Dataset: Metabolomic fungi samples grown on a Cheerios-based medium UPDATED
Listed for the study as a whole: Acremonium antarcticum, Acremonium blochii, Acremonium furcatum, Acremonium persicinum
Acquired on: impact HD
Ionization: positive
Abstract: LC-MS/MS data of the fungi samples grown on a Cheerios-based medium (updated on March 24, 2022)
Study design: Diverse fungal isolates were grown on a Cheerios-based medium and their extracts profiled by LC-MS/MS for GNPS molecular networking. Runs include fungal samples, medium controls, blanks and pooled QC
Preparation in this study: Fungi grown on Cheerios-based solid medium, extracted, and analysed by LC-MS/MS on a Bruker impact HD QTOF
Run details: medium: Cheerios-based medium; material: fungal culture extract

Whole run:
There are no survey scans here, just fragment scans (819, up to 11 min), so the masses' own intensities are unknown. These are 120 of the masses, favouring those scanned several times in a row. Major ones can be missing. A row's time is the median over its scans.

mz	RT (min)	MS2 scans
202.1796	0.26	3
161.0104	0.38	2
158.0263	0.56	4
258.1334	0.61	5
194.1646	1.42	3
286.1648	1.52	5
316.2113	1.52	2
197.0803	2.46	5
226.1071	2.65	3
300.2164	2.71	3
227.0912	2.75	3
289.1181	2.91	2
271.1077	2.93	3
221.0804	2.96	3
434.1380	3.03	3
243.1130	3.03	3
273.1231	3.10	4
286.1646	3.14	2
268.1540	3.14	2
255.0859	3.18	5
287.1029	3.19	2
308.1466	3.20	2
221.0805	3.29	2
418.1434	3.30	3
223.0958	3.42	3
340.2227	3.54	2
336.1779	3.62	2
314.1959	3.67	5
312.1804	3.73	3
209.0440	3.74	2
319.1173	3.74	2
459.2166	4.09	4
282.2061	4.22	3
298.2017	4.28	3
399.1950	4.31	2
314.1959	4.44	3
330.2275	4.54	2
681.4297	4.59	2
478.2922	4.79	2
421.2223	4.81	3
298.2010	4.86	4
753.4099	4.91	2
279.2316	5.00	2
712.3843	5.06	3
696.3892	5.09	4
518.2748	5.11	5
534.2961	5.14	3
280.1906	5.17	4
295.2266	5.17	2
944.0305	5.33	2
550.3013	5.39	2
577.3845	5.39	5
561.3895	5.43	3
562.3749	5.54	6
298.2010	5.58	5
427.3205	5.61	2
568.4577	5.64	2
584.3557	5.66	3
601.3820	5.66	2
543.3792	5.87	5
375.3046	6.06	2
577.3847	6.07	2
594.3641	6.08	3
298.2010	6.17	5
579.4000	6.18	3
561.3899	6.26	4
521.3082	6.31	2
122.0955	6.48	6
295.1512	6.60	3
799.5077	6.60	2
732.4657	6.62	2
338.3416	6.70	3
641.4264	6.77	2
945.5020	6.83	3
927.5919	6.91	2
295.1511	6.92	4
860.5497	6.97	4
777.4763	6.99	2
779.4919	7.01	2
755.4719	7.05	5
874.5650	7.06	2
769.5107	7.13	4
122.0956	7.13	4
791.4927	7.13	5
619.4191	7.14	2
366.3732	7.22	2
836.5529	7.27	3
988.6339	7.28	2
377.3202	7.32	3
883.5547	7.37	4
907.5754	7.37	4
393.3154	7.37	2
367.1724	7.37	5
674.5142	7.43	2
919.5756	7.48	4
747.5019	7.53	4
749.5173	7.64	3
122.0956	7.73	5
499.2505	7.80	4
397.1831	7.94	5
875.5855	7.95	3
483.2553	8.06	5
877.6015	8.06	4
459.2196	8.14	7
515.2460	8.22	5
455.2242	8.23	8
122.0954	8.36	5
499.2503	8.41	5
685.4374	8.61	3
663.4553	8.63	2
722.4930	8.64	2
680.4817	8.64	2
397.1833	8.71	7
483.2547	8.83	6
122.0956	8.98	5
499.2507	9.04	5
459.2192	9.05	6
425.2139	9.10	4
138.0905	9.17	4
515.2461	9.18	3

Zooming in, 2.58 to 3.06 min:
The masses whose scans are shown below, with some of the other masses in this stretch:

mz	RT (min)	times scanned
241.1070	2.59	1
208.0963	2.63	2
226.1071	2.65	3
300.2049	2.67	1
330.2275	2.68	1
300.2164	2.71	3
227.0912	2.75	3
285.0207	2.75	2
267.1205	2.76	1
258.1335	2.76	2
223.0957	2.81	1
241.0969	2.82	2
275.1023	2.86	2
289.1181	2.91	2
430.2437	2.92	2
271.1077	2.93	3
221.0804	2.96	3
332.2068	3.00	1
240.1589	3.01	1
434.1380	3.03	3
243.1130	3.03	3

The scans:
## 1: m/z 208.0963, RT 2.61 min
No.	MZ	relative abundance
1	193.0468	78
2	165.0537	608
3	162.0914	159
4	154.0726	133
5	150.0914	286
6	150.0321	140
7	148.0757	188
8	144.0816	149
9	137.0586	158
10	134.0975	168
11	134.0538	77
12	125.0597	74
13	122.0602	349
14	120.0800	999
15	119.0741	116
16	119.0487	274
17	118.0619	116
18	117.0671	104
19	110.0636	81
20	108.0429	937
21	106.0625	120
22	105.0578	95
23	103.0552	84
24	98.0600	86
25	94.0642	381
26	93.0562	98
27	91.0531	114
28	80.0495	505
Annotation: Composition C11H14NO3+; not identified further.
Assigned peaks: m/z 80.0495 C5H6N+; m/z 91.0531 C7H7+; m/z 94.0642 C6H8N+; m/z 98.0600 C5H8NO+; m/z 108.0429 C6H6NO+; m/z 119.0487 C8H7O+ (loss of C3H7NO2); m/z 120.0800 C8H10N+ (loss of C3H4O3); m/z 122.0602 C7H8NO+ (loss of C4H6O2); m/z 125.0597 C7H9O2+ (loss of C4H5NO); m/z 137.0586 C8H9O2+ (loss of C3H5NO); m/z 148.0757 C9H10NO+ (loss of C2H4O2); m/z 150.0914 C9H12NO+ (loss of C2H2O2); m/z 162.0914 C10H12NO+ (loss of CH2O2); m/z 165.0537 C9H9O3+ (loss of C2H5N)

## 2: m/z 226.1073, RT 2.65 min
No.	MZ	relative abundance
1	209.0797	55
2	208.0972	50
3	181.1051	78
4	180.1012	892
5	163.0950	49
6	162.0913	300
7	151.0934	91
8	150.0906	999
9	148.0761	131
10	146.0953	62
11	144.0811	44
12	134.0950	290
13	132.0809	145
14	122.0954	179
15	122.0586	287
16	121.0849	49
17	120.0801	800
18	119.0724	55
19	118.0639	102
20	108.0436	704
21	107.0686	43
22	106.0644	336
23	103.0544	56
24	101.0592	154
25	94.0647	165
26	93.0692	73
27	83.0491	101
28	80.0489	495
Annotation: C11H16NO4+; most likely C11H15NO4 as [M+H]+. No structure assigned.
Assigned peaks: m/z 80.0489 C5H6N+; m/z 83.0491 C5H7O+; m/z 93.0692 C7H9+; m/z 94.0647 C6H8N+; m/z 101.0592 C5H9O2+; m/z 103.0544 C8H7+; m/z 106.0644 C7H8N+; m/z 108.0436 C6H6NO+; m/z 118.0639 C8H8N+; m/z 120.0801 C8H10N+; m/z 122.0586 C7H8NO+; m/z 122.0954 C8H12N+; m/z 132.0809 C9H10N+ (loss of C2H6O4); m/z 134.0950 C9H12N+ (loss of C2H4O4); m/z 146.0953 C10H12N+ (loss of CH4O4); m/z 150.0906 C9H12NO+ (loss of C2H4O3); m/z 162.0913 C10H12NO+ (loss of CH2O2 + H2O); m/z 180.1012 C10H14NO2+ (loss of CH2O2); m/z 209.0797 C11H13O4+ (loss of NH3)

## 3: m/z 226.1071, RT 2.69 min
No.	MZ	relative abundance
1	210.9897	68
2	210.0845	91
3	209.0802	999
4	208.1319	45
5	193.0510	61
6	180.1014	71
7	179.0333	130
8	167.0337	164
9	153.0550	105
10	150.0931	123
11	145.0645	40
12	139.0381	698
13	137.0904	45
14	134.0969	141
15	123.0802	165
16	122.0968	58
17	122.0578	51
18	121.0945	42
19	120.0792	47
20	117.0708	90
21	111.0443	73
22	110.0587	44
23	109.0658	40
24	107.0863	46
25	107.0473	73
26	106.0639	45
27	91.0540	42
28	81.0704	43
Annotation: Composition C11H16NO4+; not identified further.
Assigned peaks: m/z 81.0704 C6H9+; m/z 91.0540 C7H7+; m/z 106.0639 C7H8N+; m/z 110.0587 C6H8NO+; m/z 111.0443 C6H7O2+; m/z 120.0792 C8H10N+; m/z 122.0968 C8H12N+; m/z 139.0381 C7H7O3+ (loss of C4H9NO); m/z 167.0337 C8H7O4+ (loss of C3H9N); m/z 180.1014 C10H14NO2+ (loss of CH2O2); m/z 209.0802 C11H13O4+ (loss of NH3)

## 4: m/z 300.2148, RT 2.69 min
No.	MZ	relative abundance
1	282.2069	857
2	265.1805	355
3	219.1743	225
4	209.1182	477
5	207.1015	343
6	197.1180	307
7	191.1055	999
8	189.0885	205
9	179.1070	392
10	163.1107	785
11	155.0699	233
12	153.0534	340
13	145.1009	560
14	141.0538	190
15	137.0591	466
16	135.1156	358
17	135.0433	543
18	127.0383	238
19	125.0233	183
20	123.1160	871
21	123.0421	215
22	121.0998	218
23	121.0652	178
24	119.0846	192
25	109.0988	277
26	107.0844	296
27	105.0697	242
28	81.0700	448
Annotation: Small ions: 155.0699 C8H11O3+, 141.0538 C7H9O3+, 135.1156 C10H15+, 127.0383 C6H7O3+, 123.1160 C9H15+, 121.0998 C9H13+, 107.0844 C8H11+, 81.0700 C6H9+. No confident formula. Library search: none.

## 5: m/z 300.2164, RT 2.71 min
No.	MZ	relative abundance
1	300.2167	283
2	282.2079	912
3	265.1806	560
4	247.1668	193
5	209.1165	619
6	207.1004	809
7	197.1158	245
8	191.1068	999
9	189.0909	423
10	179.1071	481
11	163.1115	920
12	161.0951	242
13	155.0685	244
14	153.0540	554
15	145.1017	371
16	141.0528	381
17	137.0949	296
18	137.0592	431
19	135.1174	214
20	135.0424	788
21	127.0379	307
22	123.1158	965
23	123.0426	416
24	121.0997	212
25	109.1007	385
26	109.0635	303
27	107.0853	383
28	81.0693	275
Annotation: Small ions: 123.1158 C9H15+, 109.1007 C8H13+, 107.0853 C8H11+, 81.0693 C6H9+. No confident formula. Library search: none.

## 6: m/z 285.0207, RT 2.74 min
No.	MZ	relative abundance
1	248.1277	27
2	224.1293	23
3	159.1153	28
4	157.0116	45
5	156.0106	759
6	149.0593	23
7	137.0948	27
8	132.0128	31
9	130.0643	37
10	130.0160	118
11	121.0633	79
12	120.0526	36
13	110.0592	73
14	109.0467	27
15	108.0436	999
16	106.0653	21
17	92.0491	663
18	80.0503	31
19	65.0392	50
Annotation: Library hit: Sulfachloropyridazine; C10H9ClN4O2S; [M+H]+; Nc1ccc(S(=O)(=O)Nc2ccc(Cl)nn2)cc1.
Assigned peaks: m/z 65.0392 C5H5+; m/z 92.0491 C6H6N+ (piece *c1ccc(N)cc1); m/z 108.0436 C6H6NO+; m/z 110.0592 C6H8NO+; m/z 130.0160 C4H5ClN3+ (piece *Nc1ccc(Cl)nn1); m/z 156.0106 C6H6NO2S+ (piece *S(=O)(=O)c1ccc(N)cc1)

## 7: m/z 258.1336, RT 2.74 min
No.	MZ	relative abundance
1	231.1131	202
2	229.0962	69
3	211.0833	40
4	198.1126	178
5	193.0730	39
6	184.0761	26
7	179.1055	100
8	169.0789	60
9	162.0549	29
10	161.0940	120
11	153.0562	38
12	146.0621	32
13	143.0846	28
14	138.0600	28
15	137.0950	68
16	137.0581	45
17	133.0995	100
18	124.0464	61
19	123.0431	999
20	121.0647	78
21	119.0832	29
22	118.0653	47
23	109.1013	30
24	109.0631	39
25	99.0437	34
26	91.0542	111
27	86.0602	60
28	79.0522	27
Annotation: Best ion formula, uncertain: C12H20NO5+.
Assigned peaks: m/z 86.0602 C4H8NO+; m/z 91.0542 C7H7+; m/z 118.0653 C8H8N+; m/z 121.0647 C8H9O+; m/z 133.0995 C10H13+; m/z 137.0581 C8H9O2+; m/z 137.0950 C9H13O+; m/z 179.1055 C11H15O2+ (loss of CH5NO3)

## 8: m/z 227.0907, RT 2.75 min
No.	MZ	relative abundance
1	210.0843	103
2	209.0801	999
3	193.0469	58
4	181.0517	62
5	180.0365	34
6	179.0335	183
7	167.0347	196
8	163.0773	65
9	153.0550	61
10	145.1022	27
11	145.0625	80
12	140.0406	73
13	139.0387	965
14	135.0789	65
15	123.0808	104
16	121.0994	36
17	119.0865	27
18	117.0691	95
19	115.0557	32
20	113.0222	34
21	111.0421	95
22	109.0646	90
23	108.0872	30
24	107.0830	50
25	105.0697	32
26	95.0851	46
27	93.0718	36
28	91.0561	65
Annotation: C11H15O5+; most likely C11H14O5 as [M+H]+. No structure assigned. This scan alone may not settle the call.
Assigned peaks: m/z 95.0851 C7H11+; m/z 109.0646 C7H9O+; m/z 117.0691 C9H9+; m/z 135.0789 C9H11O+ (loss of C2H4O4); m/z 139.0387 C7H7O3+ (loss of C4H8O2); m/z 179.0335 C9H7O4+; m/z 209.0801 C11H13O4+ (loss of H2O)

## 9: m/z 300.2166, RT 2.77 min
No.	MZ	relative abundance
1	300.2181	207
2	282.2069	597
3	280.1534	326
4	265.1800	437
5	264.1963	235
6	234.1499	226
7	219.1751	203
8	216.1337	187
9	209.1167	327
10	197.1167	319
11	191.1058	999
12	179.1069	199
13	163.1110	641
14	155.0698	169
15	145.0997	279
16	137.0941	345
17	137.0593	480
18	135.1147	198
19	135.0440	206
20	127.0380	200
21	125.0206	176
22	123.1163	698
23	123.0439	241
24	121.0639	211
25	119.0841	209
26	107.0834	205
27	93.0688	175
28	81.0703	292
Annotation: Formula candidates: C16H30NO4+ 0.81. The first would be C16H29NO4 as [M+H]+. If C16H30NO4+: fragments: 197.1167 C11H17O3+, 163.1110 C11H15O+, 155.0698 C8H11O3+, 145.0997 C11H13+, 137.0593 C8H9O2+, 135.0440 C8H7O2+, 127.0380 C6H7O3+, 123.1163 C9H15+, 121.0639 C8H9O+, 119.0841 C9H11+, 93.0688 C7H9+, 81.0703 C6H9+. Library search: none.

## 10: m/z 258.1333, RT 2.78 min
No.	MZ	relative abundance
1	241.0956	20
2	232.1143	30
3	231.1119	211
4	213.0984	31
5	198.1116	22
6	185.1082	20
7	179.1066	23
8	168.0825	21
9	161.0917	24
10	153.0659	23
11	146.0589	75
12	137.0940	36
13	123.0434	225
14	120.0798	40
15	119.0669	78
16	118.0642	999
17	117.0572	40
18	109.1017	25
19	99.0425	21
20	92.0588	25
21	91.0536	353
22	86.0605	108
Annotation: Best ion formula, uncertain: C12H20NO5+.
Assigned peaks: m/z 86.0605 C4H8NO+; m/z 91.0536 C7H7+; m/z 118.0642 C8H8N+; m/z 120.0798 C8H10N+; m/z 146.0589 C9H8NO+

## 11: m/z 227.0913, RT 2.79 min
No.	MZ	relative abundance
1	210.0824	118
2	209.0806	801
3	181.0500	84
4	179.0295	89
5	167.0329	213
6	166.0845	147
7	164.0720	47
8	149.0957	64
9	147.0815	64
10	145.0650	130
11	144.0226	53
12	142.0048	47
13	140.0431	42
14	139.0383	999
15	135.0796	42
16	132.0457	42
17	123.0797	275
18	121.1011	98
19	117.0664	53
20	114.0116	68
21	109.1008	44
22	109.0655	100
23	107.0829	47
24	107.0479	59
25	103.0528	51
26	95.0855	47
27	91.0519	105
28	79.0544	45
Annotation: C11H15O5+; most likely C11H14O5 as [M+H]+. No structure assigned.
Assigned peaks: m/z 79.0544 C6H7+; m/z 95.0855 C7H11+; m/z 103.0528 C8H7+; m/z 107.0479 C7H7O+; m/z 109.1008 C8H13+; m/z 121.1011 C9H13+; m/z 135.0796 C9H11O+ (loss of C2H4O4); m/z 139.0383 C7H7O3+ (loss of C4H8O2); m/z 145.0650 C10H9O+; m/z 149.0957 C10H13O+ (loss of CH2O4); m/z 167.0329 C8H7O4+ (loss of C3H8O); m/z 209.0806 C11H13O4+ (loss of H2O)

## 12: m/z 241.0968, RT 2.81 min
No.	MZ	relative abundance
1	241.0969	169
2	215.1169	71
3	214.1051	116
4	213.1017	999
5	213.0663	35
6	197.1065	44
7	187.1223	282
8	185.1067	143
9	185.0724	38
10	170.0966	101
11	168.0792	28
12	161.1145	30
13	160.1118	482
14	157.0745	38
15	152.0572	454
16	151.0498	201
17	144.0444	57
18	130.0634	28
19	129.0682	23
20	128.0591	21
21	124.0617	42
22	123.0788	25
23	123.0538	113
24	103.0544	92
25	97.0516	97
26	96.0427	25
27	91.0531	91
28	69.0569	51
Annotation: Best ion formula, uncertain: C14H13N2O2+.
Assigned peaks: m/z 91.0531 C7H7+; m/z 103.0544 C8H7+; m/z 144.0444 C9H6NO+ (loss of C5H7NO); m/z 151.0498 C7H7N2O2+ (loss of C7H6); m/z 152.0572 C7H8N2O2+•; m/z 185.1067 C12H13N2+ (loss of C2O2); m/z 197.1065 C13H13N2+ (loss of CO2); m/z 213.1017 C13H13N2O+ (loss of CO); m/z 241.0969 C14H13N2O2+ (precursor)

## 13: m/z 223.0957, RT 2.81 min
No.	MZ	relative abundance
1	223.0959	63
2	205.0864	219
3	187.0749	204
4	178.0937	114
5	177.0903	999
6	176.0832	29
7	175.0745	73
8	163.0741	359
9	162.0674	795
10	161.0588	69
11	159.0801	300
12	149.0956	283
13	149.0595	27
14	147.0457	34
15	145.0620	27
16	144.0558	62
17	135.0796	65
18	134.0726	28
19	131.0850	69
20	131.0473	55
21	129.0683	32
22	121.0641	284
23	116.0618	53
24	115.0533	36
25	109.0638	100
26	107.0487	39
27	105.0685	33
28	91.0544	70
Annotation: Composition C12H15O4+; not identified further.
Assigned peaks: m/z 91.0544 C7H7+; m/z 109.0638 C7H9O+; m/z 121.0641 C8H9O+; m/z 131.0850 C10H11+ (loss of C2H4O4); m/z 135.0796 C9H11O+ (loss of C3H4O3); m/z 149.0956 C10H13O+ (loss of C2H2O3); m/z 159.0801 C11H11O+ (loss of CH2O2 + H2O); m/z 161.0588 C10H9O2+ (loss of C2H6O2); m/z 162.0674 C10H10O2+•; m/z 163.0741 C10H11O2+ (loss of C2H4O2); m/z 175.0745 C11H11O2+ (loss of CH4O2); m/z 177.0903 C11H13O2+ (loss of CH2O2); m/z 187.0749 C12H11O2+ (loss of 2 H2O); m/z 223.0959 C12H15O4+ (precursor)

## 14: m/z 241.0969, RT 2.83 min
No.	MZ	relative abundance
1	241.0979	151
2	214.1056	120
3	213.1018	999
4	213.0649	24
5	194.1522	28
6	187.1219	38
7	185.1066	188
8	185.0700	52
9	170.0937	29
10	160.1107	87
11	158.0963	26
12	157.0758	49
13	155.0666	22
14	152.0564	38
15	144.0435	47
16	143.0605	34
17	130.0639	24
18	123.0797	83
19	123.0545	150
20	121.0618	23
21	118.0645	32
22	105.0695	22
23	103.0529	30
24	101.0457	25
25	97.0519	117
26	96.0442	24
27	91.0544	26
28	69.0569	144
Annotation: Best ion formula, uncertain: C14H13N2O2+.
Assigned peaks: m/z 144.0435 C9H6NO+ (loss of C5H7NO); m/z 157.0758 C10H9N2+ (loss of C4H4O2); m/z 185.0700 C11H9N2O+ (loss of C3H4O); m/z 185.1066 C12H13N2+ (loss of C2O2); m/z 213.1018 C13H13N2O+ (loss of CO); m/z 241.0979 C14H13N2O2+ (precursor)

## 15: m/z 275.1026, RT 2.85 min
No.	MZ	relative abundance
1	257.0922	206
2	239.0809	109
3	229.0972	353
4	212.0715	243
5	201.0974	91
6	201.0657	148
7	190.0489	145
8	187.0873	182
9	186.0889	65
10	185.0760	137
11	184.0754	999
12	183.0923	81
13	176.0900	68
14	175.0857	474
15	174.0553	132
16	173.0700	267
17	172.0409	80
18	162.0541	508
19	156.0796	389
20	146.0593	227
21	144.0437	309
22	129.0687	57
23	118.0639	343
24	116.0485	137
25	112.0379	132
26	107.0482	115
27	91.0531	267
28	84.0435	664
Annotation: Level 4: C14H14N2O4 | [M+H]+.
Assigned peaks: m/z 84.0435 C4H6NO+; m/z 91.0531 C7H7+; m/z 107.0482 C7H7O+; m/z 112.0379 C5H6NO2+; m/z 116.0485 C8H6N+; m/z 118.0639 C8H8N+; m/z 129.0687 C10H9+; m/z 144.0437 C9H6NO+; m/z 146.0593 C9H8NO+; m/z 156.0796 C11H10N+; m/z 162.0541 C9H8NO2+; m/z 173.0700 C10H9N2O+; m/z 175.0857 C10H11N2O+; m/z 184.0754 C12H10NO+ (loss of C2H5NO3); m/z 190.0489 C10H8NO3+ (loss of C4H7NO); m/z 201.0657 C11H9N2O2+ (loss of C3H6O2); m/z 229.0972 C13H13N2O2+ (loss of CH2O2); m/z 239.0809 C14H11N2O2+ (loss of 2 H2O)

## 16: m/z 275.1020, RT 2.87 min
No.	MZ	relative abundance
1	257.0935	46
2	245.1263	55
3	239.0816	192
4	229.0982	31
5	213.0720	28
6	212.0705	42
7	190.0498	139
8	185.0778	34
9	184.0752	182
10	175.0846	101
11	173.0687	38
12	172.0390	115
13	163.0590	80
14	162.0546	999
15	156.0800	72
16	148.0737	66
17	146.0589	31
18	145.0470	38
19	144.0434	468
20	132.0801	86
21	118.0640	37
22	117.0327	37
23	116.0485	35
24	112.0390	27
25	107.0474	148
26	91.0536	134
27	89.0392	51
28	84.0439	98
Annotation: C14H15N2O4+; most likely C14H14N2O4 as [M+H]+. No structure assigned.
Assigned peaks: m/z 84.0439 C4H6NO+; m/z 91.0536 C7H7+; m/z 132.0801 C9H10N+; m/z 144.0434 C9H6NO+; m/z 156.0800 C11H10N+; m/z 162.0546 C9H8NO2+; m/z 172.0390 C10H6NO2+; m/z 184.0752 C12H10NO+ (loss of C2H5NO3); m/z 190.0498 C10H8NO3+ (loss of C4H7NO); m/z 212.0705 C13H10NO2+ (loss of CH5NO2)

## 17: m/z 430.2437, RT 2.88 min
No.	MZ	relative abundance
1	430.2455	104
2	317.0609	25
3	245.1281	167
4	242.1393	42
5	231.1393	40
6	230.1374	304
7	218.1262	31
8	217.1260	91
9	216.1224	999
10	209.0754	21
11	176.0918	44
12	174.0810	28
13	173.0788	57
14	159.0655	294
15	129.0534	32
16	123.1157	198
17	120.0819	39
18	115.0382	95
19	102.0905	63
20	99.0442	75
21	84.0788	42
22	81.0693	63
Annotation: Likely COC(=O)CCC(=O)OCCN1C(C)(C)CC(OC(=O)CCC(=O)OC)CC1(C)C (C21H35NO8, [M+H]+).
Possible structures for C21H35NO8 [M+H]+ (probability): COC(=O)CCC(=O)OCCN1C(C)(C)CC(OC(=O)CCC(=O)OC)CC1(C)C: 75%; none of these: 25%
Assigned peaks: m/z 81.0693 C6H9+; m/z 99.0442 C5H7O2+; m/z 102.0905 C5H12NO+; m/z 115.0382 C5H7O3+ (piece *C(=O)CCC(=O)OC); m/z 123.1157 C9H15+; m/z 176.0918 C7H14NO4+; m/z 216.1224 C10H18NO4+; m/z 230.1374 C11H20NO4+; m/z 430.2455 C21H36NO8+ (precursor)

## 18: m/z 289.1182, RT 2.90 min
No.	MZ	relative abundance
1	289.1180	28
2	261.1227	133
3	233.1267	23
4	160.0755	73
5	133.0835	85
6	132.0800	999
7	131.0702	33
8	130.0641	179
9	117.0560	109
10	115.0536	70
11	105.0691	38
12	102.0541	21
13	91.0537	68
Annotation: Best ion formula, uncertain: C15H17N2O4+. Likely class: Carboxylic acids and derivatives.
Possible structures for C15H16N2O4 [M+H]+ (probability): CN1C(=O)C2(O)C(O)CCN2C(=O)C1=Cc1ccccc1: 21%; none of these: 79%
Assigned peaks: m/z 91.0537 C7H7+; m/z 115.0536 C9H7+; m/z 117.0560 C8H7N+•; m/z 130.0641 C9H8N+; m/z 132.0800 C9H10N+; m/z 160.0755 C10H10NO+; m/z 261.1227 C14H17N2O3+ (loss of CO); m/z 289.1180 C15H17N2O4+ (precursor)

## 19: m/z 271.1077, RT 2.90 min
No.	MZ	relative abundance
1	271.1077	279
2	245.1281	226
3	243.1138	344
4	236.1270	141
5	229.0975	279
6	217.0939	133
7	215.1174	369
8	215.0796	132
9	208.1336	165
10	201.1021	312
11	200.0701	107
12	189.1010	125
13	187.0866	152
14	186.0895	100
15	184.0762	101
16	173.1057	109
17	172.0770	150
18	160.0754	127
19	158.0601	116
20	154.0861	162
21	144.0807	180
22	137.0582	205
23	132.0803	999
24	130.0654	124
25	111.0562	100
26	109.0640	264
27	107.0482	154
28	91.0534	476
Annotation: C15H15N2O3+; most likely C15H14N2O3 as [M+H]+. No structure assigned.
Assigned peaks: m/z 91.0534 C7H7+; m/z 107.0482 C7H7O+; m/z 109.0640 C7H9O+; m/z 130.0654 C9H8N+; m/z 132.0803 C9H10N+; m/z 137.0582 C8H9O2+; m/z 144.0807 C10H10N+; m/z 158.0601 C10H8NO+; m/z 160.0754 C10H10NO+; m/z 173.1057 C11H13N2+ (loss of C4H2O3); m/z 186.0895 C12H12NO+ (loss of C3H3NO2); m/z 187.0866 C11H11N2O+ (loss of C4H4O2); m/z 189.1010 C11H13N2O+ (loss of C4H2O2); m/z 200.0701 C12H10NO2+ (loss of C3H5NO); m/z 201.1021 C12H13N2O+ (loss of C3H2O2); m/z 215.0796 C12H11N2O2+ (loss of C3H4O); m/z 215.1174 C13H15N2O+ (loss of C2O2); m/z 271.1077 C15H15N2O3+ (precursor)

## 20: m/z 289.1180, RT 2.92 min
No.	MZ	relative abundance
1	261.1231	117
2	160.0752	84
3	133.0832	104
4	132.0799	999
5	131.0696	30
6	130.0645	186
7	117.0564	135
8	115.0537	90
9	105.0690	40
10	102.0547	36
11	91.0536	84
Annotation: Best ion formula, uncertain: C15H17N2O4+. Likely class: Carboxylic acids and derivatives.
Possible structures for C15H16N2O4 [M+H]+ (probability): CN1C(=O)C2(O)C(O)CCN2C(=O)C1=Cc1ccccc1: 21%; none of these: 79%
Assigned peaks: m/z 91.0536 C7H7+; m/z 115.0537 C9H7+; m/z 117.0564 C8H7N+•; m/z 130.0645 C9H8N+; m/z 132.0799 C9H10N+; m/z 160.0752 C10H10NO+; m/z 261.1231 C14H17N2O3+ (loss of CO)

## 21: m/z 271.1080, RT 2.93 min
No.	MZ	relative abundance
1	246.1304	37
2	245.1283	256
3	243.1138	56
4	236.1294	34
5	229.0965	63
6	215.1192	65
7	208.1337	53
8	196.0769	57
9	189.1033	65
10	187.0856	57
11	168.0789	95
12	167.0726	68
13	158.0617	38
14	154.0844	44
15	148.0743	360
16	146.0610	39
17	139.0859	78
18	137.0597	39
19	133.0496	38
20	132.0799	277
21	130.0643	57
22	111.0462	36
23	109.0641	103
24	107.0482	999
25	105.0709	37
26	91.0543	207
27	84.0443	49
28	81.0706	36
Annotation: C15H15N2O3+; most likely C15H14N2O3 as [M+H]+. No structure assigned.
Assigned peaks: m/z 84.0443 C4H6NO+; m/z 91.0543 C7H7+; m/z 107.0482 C7H7O+; m/z 109.0641 C7H9O+; m/z 130.0643 C9H8N+; m/z 132.0799 C9H10N+; m/z 139.0859 C7H11N2O+; m/z 148.0743 C9H10NO+; m/z 168.0789 C12H10N+; m/z 187.0856 C11H11N2O+ (loss of C4H4O2); m/z 229.0965 C13H13N2O2+ (loss of C2H2O)

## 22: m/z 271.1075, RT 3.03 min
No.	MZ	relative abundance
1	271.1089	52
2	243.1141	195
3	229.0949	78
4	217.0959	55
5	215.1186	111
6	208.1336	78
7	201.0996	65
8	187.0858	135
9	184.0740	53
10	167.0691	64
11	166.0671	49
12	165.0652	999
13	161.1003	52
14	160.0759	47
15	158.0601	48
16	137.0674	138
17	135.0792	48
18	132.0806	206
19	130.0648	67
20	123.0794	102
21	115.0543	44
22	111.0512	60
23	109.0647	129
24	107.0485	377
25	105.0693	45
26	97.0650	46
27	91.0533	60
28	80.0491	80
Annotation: Best ion formula, uncertain: C15H15N2O3+.
Assigned peaks: m/z 80.0491 C5H6N+; m/z 91.0533 C7H7+; m/z 97.0650 C6H9O+; m/z 105.0693 C8H9+; m/z 107.0485 C7H7O+; m/z 109.0647 C7H9O+; m/z 115.0543 C9H7+; m/z 130.0648 C9H8N+; m/z 132.0806 C9H10N+; m/z 135.0792 C9H11O+; m/z 158.0601 C10H8NO+; m/z 165.0652 C8H9N2O2+; m/z 187.0858 C11H11N2O+ (loss of C4H4O2); m/z 217.0959 C12H13N2O2+ (loss of C3H2O); m/z 229.0949 C13H13N2O2+ (loss of C2H2O); m/z 271.1089 C15H15N2O3+ (precursor)

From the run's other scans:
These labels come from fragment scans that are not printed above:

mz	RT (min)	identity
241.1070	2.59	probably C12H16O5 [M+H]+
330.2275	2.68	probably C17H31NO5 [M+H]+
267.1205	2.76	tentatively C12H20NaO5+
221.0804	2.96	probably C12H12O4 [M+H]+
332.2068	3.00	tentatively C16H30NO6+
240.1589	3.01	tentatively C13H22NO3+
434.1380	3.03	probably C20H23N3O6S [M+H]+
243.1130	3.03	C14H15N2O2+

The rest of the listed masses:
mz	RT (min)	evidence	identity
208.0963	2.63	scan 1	C11H14NO3+
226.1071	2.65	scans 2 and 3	probably C11H15NO4 [M+H]+
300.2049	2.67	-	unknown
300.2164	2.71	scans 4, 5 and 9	unknown
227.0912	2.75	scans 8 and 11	probably C11H14O5 [M+H]+
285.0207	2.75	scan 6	putatively Sulfachloropyridazine, C10H9ClN4O2S [M+H]+, often an added standard
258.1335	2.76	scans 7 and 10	tentatively C12H20NO5+
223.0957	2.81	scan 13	C12H15O4+
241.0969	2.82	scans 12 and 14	tentatively C14H13N2O2+
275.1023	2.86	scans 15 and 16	probably C14H14N2O4 [M+H]+
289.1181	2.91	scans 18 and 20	tentatively C15H17N2O4+
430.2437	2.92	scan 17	likely COC(=O)CCC(=O)OCCN1C(C)(C)CC(OC(=O)CCC(=O)OC)CC1(C)C, C21H35NO8 [M+H]+, usually a lab contaminant
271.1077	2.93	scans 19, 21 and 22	probably C15H14N2O3 [M+H]+